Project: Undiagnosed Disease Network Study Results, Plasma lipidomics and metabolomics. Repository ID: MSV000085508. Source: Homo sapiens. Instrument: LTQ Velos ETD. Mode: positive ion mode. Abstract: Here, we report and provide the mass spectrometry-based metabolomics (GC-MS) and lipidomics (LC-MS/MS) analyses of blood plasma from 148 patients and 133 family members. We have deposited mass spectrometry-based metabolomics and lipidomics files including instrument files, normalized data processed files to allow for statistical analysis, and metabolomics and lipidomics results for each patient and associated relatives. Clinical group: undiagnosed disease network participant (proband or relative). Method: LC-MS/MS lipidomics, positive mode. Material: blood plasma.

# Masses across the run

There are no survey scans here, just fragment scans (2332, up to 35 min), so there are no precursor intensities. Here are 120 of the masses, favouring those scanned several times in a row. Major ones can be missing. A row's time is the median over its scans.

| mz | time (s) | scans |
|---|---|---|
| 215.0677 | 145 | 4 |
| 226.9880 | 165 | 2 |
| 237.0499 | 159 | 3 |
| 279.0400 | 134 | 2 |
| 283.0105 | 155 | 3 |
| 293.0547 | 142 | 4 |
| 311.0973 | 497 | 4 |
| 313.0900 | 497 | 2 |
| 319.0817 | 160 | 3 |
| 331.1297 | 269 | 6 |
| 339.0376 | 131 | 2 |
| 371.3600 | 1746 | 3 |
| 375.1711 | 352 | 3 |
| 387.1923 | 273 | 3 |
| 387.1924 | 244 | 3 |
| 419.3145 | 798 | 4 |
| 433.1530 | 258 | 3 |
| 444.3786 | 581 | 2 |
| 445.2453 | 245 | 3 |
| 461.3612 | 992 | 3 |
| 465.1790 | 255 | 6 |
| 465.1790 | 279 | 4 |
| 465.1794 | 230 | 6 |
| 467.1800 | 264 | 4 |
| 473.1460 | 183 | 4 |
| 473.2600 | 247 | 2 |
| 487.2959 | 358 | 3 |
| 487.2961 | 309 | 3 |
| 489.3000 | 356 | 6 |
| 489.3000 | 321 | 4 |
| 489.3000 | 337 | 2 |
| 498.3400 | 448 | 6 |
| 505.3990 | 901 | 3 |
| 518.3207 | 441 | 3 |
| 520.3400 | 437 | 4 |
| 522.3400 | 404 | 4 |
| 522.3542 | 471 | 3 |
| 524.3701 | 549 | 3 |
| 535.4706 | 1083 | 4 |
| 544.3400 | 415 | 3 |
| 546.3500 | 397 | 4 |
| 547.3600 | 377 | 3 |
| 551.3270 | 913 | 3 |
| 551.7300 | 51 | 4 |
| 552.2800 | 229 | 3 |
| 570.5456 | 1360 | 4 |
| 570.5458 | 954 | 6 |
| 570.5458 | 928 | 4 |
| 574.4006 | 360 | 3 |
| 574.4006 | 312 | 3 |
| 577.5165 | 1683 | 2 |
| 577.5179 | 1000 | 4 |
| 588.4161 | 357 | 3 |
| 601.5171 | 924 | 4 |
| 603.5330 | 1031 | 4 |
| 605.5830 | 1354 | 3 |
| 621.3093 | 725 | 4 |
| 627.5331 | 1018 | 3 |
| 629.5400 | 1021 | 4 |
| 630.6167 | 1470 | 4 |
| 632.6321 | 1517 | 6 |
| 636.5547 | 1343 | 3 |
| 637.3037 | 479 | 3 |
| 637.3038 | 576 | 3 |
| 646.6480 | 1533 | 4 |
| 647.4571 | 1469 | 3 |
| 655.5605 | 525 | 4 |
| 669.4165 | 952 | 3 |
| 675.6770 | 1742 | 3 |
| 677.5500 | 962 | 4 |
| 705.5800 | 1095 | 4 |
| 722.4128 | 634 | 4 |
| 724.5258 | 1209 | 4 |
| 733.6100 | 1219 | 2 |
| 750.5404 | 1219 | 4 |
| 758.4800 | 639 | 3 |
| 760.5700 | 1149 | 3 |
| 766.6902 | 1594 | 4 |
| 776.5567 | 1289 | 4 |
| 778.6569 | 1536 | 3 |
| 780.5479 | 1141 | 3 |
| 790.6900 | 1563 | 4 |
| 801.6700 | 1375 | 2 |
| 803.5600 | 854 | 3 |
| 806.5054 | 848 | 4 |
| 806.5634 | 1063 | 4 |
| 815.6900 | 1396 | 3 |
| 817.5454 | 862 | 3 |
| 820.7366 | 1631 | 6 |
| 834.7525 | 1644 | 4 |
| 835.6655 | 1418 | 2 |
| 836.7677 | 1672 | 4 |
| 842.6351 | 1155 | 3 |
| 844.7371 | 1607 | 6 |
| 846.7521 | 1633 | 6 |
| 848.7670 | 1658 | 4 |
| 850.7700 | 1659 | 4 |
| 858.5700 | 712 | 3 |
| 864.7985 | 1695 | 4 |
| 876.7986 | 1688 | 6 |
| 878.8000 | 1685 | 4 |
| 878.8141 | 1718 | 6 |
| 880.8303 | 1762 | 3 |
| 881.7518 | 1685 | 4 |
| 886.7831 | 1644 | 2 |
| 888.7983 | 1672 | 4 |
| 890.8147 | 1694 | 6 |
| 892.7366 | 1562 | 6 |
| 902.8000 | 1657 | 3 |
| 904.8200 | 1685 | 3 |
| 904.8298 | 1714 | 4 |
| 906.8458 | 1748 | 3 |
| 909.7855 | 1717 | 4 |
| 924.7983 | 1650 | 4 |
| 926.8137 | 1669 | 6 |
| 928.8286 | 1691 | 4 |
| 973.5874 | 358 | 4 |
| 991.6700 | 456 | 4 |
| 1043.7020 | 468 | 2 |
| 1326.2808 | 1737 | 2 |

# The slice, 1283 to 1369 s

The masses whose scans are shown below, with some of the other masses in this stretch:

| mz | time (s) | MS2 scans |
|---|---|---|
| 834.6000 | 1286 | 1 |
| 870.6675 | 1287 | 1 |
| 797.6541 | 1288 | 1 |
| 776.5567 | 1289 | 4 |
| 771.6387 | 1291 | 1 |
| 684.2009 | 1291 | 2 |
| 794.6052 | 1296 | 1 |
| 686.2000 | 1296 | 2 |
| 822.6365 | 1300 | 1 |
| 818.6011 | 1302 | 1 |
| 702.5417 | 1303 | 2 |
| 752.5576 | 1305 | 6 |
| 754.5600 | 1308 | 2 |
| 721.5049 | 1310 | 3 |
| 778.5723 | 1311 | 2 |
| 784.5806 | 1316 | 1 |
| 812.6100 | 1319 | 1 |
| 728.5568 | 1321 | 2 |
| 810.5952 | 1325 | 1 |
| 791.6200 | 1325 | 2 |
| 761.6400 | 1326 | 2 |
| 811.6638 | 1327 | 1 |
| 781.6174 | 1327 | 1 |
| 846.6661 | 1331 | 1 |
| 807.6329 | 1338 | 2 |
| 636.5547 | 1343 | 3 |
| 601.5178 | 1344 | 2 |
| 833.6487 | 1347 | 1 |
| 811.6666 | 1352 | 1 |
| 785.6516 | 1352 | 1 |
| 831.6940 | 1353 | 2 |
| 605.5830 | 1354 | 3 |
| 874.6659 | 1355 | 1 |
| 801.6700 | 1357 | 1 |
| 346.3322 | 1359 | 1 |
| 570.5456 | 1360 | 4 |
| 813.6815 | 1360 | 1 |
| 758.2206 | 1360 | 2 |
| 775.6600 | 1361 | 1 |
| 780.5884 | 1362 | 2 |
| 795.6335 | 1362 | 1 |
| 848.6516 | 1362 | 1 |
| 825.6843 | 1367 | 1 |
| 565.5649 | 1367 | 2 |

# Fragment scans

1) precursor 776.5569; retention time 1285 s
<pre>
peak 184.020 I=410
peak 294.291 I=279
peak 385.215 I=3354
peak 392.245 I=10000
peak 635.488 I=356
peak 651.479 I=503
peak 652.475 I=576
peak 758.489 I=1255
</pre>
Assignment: Composition C45H79NO7P+; not identified further. Class: Glycerophospholipids. A better scan would help confirm this.
Peak assignments: 392.245 C23H37O3P+•

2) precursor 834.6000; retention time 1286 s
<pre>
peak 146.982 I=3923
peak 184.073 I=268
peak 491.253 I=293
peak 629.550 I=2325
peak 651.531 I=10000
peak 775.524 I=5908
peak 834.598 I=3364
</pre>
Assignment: Tentative composition C46H86NNaO8P+. Class: Glycerophospholipids.
Peak assignments: 146.982 C2H5NaO4P+; 629.550 C41H73O4+; 775.524 C43H77NaO8P+ loss of C3H9N; 834.598 C46H86NNaO8P+ precursor

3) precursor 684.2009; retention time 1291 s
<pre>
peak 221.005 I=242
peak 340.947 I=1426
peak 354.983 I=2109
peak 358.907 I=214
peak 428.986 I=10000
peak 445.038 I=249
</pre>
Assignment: Reads as siloxane background ion. A better scan would help confirm this.

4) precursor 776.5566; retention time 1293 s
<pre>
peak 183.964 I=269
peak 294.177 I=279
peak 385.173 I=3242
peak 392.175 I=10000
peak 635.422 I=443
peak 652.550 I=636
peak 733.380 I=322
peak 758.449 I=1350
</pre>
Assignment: Tentatively the lipid PE 40:5 (C45H80NO8P, [M+H-H2O]+).

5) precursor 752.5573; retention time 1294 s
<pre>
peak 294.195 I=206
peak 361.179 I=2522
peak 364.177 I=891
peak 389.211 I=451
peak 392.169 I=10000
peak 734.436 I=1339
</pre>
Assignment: Tentative composition C43H79NO7P+.

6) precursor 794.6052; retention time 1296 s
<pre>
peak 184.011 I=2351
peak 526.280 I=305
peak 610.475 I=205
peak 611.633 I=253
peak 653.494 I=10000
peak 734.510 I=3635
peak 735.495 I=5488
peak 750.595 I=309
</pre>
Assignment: Composition C44H86NNaO7P+; not identified further. A better scan would help confirm this.

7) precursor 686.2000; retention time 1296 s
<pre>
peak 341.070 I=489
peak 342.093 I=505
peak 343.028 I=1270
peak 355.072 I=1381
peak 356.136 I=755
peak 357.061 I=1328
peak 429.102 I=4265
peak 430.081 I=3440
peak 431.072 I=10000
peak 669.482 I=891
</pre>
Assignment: Reads as siloxane background ion. A better scan would help confirm this.

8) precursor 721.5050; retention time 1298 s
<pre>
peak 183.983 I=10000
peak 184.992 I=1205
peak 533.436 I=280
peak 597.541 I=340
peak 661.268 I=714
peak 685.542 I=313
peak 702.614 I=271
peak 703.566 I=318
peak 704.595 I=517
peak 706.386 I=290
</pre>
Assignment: Tentative composition C38H73O12+. A better scan would help confirm this. Much of the strong signal is not assigned to this ion.

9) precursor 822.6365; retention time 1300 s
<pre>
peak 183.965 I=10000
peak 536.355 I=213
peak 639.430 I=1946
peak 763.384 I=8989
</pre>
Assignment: Tentative composition C48H89NO7P+. A better scan would help confirm this.

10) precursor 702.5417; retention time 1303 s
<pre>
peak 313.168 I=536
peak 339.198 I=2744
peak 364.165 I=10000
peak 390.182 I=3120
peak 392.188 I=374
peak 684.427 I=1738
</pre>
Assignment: Composition C39H77NO7P+; not identified further. A better scan would help confirm this.

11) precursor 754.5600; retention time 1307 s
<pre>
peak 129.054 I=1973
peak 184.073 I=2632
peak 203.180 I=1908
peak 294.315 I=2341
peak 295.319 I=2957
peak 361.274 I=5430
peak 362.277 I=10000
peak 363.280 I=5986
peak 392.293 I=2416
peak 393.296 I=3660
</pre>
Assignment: Low-mass fragments fit 129.054 C6H9O3+. No confident formula. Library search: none.

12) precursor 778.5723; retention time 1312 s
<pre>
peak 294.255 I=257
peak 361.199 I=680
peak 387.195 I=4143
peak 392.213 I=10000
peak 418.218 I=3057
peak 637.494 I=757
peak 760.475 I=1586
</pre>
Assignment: Tentative composition C45H81NO7P+.
Peak assignments: 387.195 C26H27O3+; 637.494 C38H70O5P+

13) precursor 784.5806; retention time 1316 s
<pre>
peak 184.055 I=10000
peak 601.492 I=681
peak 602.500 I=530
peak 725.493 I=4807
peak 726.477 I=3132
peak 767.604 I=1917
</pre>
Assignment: Tentative composition C42H84NNaO8P+.

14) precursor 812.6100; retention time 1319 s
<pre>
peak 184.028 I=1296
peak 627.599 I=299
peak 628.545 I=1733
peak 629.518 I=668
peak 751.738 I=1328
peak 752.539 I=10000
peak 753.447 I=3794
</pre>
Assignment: Tentative composition C46H87NO8P+. A better scan would help confirm this.

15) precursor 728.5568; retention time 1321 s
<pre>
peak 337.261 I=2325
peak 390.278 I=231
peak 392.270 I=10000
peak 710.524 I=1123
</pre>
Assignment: Tentative composition C41H79NO7P+.
Peak assignments: 337.261 C20H35NO3+•; 710.524 C41H75O7P+•

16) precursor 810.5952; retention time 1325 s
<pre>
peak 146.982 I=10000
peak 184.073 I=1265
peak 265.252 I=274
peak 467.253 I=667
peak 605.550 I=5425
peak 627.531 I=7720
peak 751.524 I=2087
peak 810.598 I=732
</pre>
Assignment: Composition C44H86NNaO8P+; not identified further. A better scan would help confirm this.
Peak assignments: 146.982 C2H5NaO4P+; 467.253 C23H41NaO6P+; 605.550 C39H73O4+; 751.524 C41H77NaO8P+ loss of C3H9N; 810.598 C44H86NNaO8P+ precursor

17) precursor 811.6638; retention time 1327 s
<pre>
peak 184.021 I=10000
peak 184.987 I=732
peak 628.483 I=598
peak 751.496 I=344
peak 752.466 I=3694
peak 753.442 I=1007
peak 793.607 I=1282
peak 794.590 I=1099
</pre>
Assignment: Tentative composition C47H92N2O6P+. A better scan would help confirm this. Much of the strong signal is not assigned to this ion.

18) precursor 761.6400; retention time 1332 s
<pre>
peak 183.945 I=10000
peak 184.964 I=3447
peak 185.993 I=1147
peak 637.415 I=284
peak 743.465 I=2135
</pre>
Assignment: Tentative composition C43H88N2O6P+. The selected precursor is its M+2 isotope peak.

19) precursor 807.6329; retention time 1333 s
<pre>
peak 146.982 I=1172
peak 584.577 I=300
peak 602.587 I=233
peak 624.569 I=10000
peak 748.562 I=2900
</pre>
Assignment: Tentatively the lipid SM 40:2;O2 (C45H89N2O6P, [M+Na]+).
Peak assignments: 146.982 C2H5NaO4P+; 748.562 C42H80NNaO6P+ loss of C3H9N

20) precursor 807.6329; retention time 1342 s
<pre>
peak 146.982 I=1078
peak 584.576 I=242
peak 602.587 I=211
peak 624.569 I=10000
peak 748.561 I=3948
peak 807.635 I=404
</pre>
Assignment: Tentatively the lipid SM 40:2;O2 (C45H89N2O6P, [M+Na]+).
Peak assignments: 146.982 C2H5NaO4P+; 748.561 C42H80NNaO6P+ loss of C3H9N; 807.635 C45H89N2NaO6P+ precursor

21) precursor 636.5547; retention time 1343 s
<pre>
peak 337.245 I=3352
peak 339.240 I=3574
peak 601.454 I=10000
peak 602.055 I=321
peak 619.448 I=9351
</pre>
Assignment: Composition C39H74NO5+; not identified further. A better scan would help confirm this. Much of the strong signal is not assigned to this ion.

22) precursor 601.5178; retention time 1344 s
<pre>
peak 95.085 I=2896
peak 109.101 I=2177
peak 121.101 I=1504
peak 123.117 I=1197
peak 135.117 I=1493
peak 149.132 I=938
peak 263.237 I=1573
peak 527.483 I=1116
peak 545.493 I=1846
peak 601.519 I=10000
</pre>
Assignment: Tentative composition C39H69O4+.
Peak assignments: 95.085 C7H11+; 109.101 C8H13+; 121.101 C9H13+; 123.117 C9H15+; 135.117 C10H15+; 149.132 C11H17+; 263.237 C18H31O+; 527.483 C36H63O2+ loss of C3H6O2; 545.493 C36H65O3+ loss of C3H4O; 601.519 C39H69O4+ precursor

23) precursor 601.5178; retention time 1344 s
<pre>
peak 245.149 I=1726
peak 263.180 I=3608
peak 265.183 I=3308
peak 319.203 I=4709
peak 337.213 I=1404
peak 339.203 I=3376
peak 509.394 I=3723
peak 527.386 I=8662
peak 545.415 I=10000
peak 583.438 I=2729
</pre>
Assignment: Tentative composition C39H69O4+. A better scan would help confirm this. Much of the strong signal is not assigned to this ion.

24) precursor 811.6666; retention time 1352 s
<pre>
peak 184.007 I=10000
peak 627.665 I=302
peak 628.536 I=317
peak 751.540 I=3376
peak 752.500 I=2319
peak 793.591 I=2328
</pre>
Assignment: Probably SM 42:3;O2, C47H91N2O6P, as [M+H]+. A better scan would help confirm this.

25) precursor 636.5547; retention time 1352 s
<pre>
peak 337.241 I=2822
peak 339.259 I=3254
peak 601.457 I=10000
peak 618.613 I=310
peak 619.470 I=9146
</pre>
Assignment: Tentative composition C39H74NO5+. A better scan would help confirm this. Much of the strong signal is not assigned to this ion.

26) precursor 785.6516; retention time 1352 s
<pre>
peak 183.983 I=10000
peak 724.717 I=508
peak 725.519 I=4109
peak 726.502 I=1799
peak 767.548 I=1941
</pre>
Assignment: Tentative composition C45H90N2O6P+. Much of the strong signal is not assigned to this ion.

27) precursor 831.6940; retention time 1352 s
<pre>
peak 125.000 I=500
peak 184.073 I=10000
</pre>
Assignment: Likely formula C47H95N2O7P ([M+H]+, ion C47H96N2O7P+).
Peak assignments: 125.000 C2H6O4P+; 184.073 C5H15NO4P+

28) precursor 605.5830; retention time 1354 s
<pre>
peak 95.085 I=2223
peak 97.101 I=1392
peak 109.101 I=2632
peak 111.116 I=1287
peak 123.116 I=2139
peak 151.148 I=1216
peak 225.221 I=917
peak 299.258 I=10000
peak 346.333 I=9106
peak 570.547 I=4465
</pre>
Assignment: Mass differences fit H2O + NH3 to 570.547. Low-mass fragments fit 151.148 C11H19+, 123.116 C9H15+, 111.116 C8H15+, 109.101 C8H13+, 97.101 C7H13+, 95.085 C7H11+. No confident formula. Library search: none.

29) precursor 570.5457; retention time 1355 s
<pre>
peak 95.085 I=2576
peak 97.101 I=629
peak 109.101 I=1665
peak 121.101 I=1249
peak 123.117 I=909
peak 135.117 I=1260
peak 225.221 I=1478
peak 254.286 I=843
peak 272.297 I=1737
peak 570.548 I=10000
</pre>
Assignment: Low-mass fragments fit 135.117 C10H15+, 123.117 C9H15+, 121.101 C9H13+, 109.101 C8H13+, 97.101 C7H13+, 95.085 C7H11+. No confident formula. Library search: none.

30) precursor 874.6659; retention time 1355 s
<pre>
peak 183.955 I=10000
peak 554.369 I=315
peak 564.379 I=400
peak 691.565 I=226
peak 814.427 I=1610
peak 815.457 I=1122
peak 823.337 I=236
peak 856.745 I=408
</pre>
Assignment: Composition C52H93NO7P+; not identified further. Class: Glycerophospholipids. A better scan would help confirm this.

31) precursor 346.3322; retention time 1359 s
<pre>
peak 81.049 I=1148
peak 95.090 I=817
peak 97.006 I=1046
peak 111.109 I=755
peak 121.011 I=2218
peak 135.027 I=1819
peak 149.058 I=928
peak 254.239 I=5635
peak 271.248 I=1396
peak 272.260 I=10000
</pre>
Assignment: No confident formula. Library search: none.

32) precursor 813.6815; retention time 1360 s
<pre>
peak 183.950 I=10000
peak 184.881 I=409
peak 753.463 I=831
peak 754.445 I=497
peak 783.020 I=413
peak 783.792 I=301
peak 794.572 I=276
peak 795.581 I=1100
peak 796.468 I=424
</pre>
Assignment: Tentative composition C47H94N2O6P+. A better scan would help confirm this. Much of the strong signal is not assigned to this ion.

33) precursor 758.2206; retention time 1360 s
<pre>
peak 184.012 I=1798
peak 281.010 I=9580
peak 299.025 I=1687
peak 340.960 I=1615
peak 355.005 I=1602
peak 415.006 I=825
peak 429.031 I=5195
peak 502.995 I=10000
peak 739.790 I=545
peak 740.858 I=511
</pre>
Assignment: Reads as siloxane background ion. A better scan would help confirm this.

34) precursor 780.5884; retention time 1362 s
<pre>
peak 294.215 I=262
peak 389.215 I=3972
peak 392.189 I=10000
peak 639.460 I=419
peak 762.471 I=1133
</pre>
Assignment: Composition C45H83NO7P+; not identified further. Class: Glycerophospholipids. A better scan would help confirm this.

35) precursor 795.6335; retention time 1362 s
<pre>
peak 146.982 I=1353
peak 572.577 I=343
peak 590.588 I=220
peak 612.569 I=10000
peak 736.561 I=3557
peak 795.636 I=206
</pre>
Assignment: Likely formula C44H89N2O6P ([M+Na]+, ion C44H89N2NaO6P+). Class: Sphingolipids.
Peak assignments: 146.982 C2H5NaO4P+; 736.561 C41H80NNaO6P+ loss of C3H9N; 795.636 C44H89N2NaO6P+ precursor

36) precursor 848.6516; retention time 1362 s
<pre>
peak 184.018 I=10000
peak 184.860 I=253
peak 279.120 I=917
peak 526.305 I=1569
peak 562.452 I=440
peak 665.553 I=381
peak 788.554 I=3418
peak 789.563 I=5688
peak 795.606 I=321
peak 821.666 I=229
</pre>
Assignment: Tentative composition C50H91NO7P+. A better scan would help confirm this. Much of the strong signal is not assigned to this ion.

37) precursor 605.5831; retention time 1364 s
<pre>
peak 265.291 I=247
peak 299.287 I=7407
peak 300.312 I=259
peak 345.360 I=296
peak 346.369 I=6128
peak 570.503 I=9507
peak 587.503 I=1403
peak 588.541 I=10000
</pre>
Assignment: Reads as inorganic or metal-containing ion. A better scan would help confirm this.

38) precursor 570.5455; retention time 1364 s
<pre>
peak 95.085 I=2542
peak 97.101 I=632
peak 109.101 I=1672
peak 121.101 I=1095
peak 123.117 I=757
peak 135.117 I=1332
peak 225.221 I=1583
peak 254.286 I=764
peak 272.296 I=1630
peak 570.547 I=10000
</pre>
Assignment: Low-mass fragments fit 135.117 C10H15+, 123.117 C9H15+, 121.101 C9H13+, 109.101 C8H13+, 97.101 C7H13+, 95.085 C7H11+. No confident formula. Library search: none.

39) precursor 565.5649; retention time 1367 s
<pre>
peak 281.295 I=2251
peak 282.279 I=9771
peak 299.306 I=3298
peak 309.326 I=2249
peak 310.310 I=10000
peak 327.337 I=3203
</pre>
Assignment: [M+H]+ of C36H72N2O2; probably N-[2-(hexadecanoylamino)ethyl]octadecanamide, CCCCCCCCCCCCCCCCCC(=O)NCCNC(=O)CCCCCCCCCCCCCCC or a near isomer. Class: Fatty Acyls.
Peak assignments: 281.295 C18H37N2+; 282.279 C18H36NO+; 299.306 C18H39N2O+; 309.326 C20H41N2+; 310.310 C20H40NO+; 327.337 C20H43N2O+

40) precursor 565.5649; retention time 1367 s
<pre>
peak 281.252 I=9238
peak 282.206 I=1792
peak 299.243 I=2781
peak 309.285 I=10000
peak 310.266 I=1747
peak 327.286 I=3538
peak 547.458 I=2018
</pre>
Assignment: Composition C36H73N2O2+; not identified further. A better scan would help confirm this. Much of the strong signal is not assigned to this ion.

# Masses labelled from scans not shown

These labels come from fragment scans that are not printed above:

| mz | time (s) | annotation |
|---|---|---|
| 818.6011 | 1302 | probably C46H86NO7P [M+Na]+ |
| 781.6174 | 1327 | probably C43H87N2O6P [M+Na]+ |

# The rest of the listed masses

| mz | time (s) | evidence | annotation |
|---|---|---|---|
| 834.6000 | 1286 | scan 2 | tentatively C46H86NNaO8P+ |
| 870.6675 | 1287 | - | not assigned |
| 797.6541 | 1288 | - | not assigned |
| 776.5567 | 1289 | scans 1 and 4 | tentatively PE 40:5, C45H80NO8P [M+H-H2O]+ |
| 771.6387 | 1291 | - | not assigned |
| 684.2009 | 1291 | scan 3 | probably a siloxane background ion |
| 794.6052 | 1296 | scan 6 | probably C44H86NNaO7P+ |
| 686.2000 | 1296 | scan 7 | probably a siloxane background ion |
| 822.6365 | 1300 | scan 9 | tentatively C48H89NO7P+ |
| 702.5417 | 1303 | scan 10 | probably C39H77NO7P+ |
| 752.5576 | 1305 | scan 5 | tentatively C43H79NO7P+ |
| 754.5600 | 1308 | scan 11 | not assigned |
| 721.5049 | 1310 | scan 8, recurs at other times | tentatively C38H73O12+ (the spectrum may be mixed) (perhaps background, or a peak's tail) |
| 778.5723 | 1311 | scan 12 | tentatively C45H81NO7P+ |
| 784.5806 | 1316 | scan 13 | tentatively C42H84NNaO8P+ |
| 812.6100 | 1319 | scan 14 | tentatively C46H87NO8P+ |
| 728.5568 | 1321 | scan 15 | tentatively C41H79NO7P+ |
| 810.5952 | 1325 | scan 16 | probably C44H86NNaO8P+ |
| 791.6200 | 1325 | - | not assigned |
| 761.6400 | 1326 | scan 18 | perhaps an isotope peak of C43H88N2O6P+ |
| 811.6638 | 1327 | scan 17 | tentatively C47H92N2O6P+ (the spectrum may be mixed) |
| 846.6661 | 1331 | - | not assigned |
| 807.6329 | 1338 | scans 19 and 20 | tentatively SM 40:2;O2, C45H89N2O6P [M+Na]+ |
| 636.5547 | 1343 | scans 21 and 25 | probably C39H74NO5+ (the spectrum may be mixed) |
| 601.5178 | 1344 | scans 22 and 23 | tentatively C39H69O4+ |
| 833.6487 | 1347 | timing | probably [M+Na]+ of the molecule that gives 811.6666 (likely SM 42:3;O2) |
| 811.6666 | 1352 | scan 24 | likely SM 42:3;O2, C47H91N2O6P [M+H]+ |
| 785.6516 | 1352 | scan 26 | tentatively C45H90N2O6P+ (the spectrum may be mixed) |
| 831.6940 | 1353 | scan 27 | probably C47H95N2O7P [M+H]+ |
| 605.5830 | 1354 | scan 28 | not assigned |
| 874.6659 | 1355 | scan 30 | probably C52H93NO7P+ |
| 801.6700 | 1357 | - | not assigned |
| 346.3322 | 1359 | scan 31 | not assigned |
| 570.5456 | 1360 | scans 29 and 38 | not assigned |
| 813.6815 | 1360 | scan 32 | tentatively C47H94N2O6P+ (the spectrum may be mixed) |
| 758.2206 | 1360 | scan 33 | probably a siloxane background ion |
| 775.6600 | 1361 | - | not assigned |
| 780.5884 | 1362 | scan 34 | probably C45H83NO7P+ |
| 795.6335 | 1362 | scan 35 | probably C44H89N2O6P [M+Na]+ |
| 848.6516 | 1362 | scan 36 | tentatively C50H91NO7P+ (the spectrum may be mixed) |
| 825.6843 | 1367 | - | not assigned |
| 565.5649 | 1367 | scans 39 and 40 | likely N-[2-(hexadecanoylamino)ethyl]octadecanamide or an isomer, C36H72N2O2 [M+H]+, usually a lab contaminant |

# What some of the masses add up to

- At 1352 s, 2 masses probably come from one molecule, likely SM 42:3;O2 (C47H91N2O6P): 811.6666 [M+H]+ and 833.6487 [M+Na]+.